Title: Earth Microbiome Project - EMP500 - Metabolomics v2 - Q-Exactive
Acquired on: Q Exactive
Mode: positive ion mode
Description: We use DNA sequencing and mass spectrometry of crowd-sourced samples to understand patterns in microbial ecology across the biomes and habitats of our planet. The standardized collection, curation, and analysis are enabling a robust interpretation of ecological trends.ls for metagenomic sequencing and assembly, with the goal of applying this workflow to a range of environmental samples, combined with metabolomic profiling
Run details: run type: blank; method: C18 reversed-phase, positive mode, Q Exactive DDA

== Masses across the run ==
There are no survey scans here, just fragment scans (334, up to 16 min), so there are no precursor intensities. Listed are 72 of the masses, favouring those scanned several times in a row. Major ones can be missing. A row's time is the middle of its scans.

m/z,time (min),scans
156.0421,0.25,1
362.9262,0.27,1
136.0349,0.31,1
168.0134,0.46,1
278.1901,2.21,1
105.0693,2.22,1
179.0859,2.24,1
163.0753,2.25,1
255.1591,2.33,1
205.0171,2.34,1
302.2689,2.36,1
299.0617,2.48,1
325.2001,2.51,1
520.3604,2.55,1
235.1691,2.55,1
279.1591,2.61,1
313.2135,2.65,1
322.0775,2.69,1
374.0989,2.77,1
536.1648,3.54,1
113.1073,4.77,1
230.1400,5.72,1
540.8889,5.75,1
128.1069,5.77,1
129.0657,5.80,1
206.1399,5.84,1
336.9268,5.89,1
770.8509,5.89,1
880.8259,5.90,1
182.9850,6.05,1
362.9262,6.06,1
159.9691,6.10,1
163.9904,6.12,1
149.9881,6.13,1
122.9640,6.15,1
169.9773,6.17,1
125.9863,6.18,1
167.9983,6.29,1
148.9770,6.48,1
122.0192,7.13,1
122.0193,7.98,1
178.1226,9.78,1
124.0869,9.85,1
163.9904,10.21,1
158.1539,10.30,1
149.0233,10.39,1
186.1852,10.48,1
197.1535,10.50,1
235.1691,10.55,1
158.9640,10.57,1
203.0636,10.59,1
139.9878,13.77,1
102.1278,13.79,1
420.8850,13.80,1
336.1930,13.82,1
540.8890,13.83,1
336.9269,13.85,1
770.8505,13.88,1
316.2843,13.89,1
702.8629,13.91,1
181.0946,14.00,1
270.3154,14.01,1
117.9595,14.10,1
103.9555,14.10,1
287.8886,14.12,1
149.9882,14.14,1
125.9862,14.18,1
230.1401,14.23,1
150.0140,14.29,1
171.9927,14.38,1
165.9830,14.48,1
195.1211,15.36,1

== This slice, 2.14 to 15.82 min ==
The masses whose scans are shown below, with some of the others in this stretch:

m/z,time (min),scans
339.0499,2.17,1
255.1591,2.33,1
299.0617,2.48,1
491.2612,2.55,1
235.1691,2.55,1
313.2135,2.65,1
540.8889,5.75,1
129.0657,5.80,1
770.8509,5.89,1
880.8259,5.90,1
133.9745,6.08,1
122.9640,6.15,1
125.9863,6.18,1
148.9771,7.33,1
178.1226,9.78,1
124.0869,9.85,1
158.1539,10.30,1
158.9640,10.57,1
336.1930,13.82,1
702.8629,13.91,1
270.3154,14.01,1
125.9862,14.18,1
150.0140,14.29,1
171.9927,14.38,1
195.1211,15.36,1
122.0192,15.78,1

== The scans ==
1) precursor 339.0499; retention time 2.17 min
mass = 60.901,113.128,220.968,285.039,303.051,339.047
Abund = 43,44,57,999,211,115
Tentative composition C18H11O7+. This scan alone may not settle the call.
Fragment ions: 339.047: C18H11O7+ precursor; 285.039: C15H9O6+

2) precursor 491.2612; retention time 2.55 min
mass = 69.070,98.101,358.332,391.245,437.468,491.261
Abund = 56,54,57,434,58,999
Tentative composition C25H40NaO8+.
Fragment ions: 491.261: C25H40NaO8+ precursor; 391.245: C21H36NaO5+; 69.070: C5H9+

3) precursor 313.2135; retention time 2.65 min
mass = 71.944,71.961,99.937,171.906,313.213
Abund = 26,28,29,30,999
Tentative composition C16H29N2O4+. This scan alone may not settle the call.

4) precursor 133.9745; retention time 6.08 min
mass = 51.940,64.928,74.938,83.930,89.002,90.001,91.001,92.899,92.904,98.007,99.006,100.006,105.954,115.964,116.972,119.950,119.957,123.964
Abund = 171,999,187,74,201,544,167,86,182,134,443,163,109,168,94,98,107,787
Reads as inorganic or metal-containing ion.

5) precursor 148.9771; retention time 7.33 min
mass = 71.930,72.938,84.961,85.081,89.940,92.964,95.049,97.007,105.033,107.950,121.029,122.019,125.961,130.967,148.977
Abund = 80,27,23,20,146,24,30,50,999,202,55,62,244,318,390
Reads as iron adduct ion (FeC2H7NO3+).

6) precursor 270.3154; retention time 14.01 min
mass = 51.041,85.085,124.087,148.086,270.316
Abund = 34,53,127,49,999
Tentative composition C18H40N+.

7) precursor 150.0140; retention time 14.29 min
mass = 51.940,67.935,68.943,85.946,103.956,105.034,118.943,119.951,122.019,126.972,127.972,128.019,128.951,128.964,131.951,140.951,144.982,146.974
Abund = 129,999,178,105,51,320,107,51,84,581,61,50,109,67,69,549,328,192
Reads as inorganic or metal-containing ion.

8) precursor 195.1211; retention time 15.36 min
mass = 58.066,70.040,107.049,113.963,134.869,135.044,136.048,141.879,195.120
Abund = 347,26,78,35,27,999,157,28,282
Tentatively (4-carboxyphenyl)methyl-trimethylazanium, C[N+](C)(C)Cc1ccc(C(=O)O)cc1 (C11H16NO2, [M]+). The selected precursor is its M+1 isotope peak.

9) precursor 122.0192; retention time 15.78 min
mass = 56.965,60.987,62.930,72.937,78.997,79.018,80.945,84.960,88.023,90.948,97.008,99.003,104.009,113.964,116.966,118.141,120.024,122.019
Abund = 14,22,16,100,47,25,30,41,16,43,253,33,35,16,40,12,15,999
Neutral losses: H2O to 104.009.

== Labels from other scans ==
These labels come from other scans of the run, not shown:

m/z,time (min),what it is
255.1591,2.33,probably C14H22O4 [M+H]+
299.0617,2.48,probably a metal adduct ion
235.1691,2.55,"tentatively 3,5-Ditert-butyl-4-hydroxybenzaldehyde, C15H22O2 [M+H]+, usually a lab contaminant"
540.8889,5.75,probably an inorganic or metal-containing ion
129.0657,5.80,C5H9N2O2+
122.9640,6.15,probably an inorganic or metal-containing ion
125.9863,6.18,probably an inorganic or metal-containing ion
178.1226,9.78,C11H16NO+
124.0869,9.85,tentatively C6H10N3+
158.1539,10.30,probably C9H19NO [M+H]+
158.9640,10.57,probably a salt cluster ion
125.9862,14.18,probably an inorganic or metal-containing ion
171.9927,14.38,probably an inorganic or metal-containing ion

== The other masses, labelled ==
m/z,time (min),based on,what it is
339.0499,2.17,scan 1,tentatively C18H11O7+
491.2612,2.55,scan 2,tentatively C25H40NaO8+
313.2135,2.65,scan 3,tentatively C16H29N2O4+
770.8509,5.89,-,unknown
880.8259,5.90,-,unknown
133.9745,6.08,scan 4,probably an inorganic or metal-containing ion
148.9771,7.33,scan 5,probably an iron adduct ion
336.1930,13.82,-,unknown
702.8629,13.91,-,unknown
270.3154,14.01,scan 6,tentatively C18H40N+
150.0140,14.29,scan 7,probably an inorganic or metal-containing ion
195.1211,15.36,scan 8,perhaps an isotope peak of C11H16NO2+
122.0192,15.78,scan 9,unknown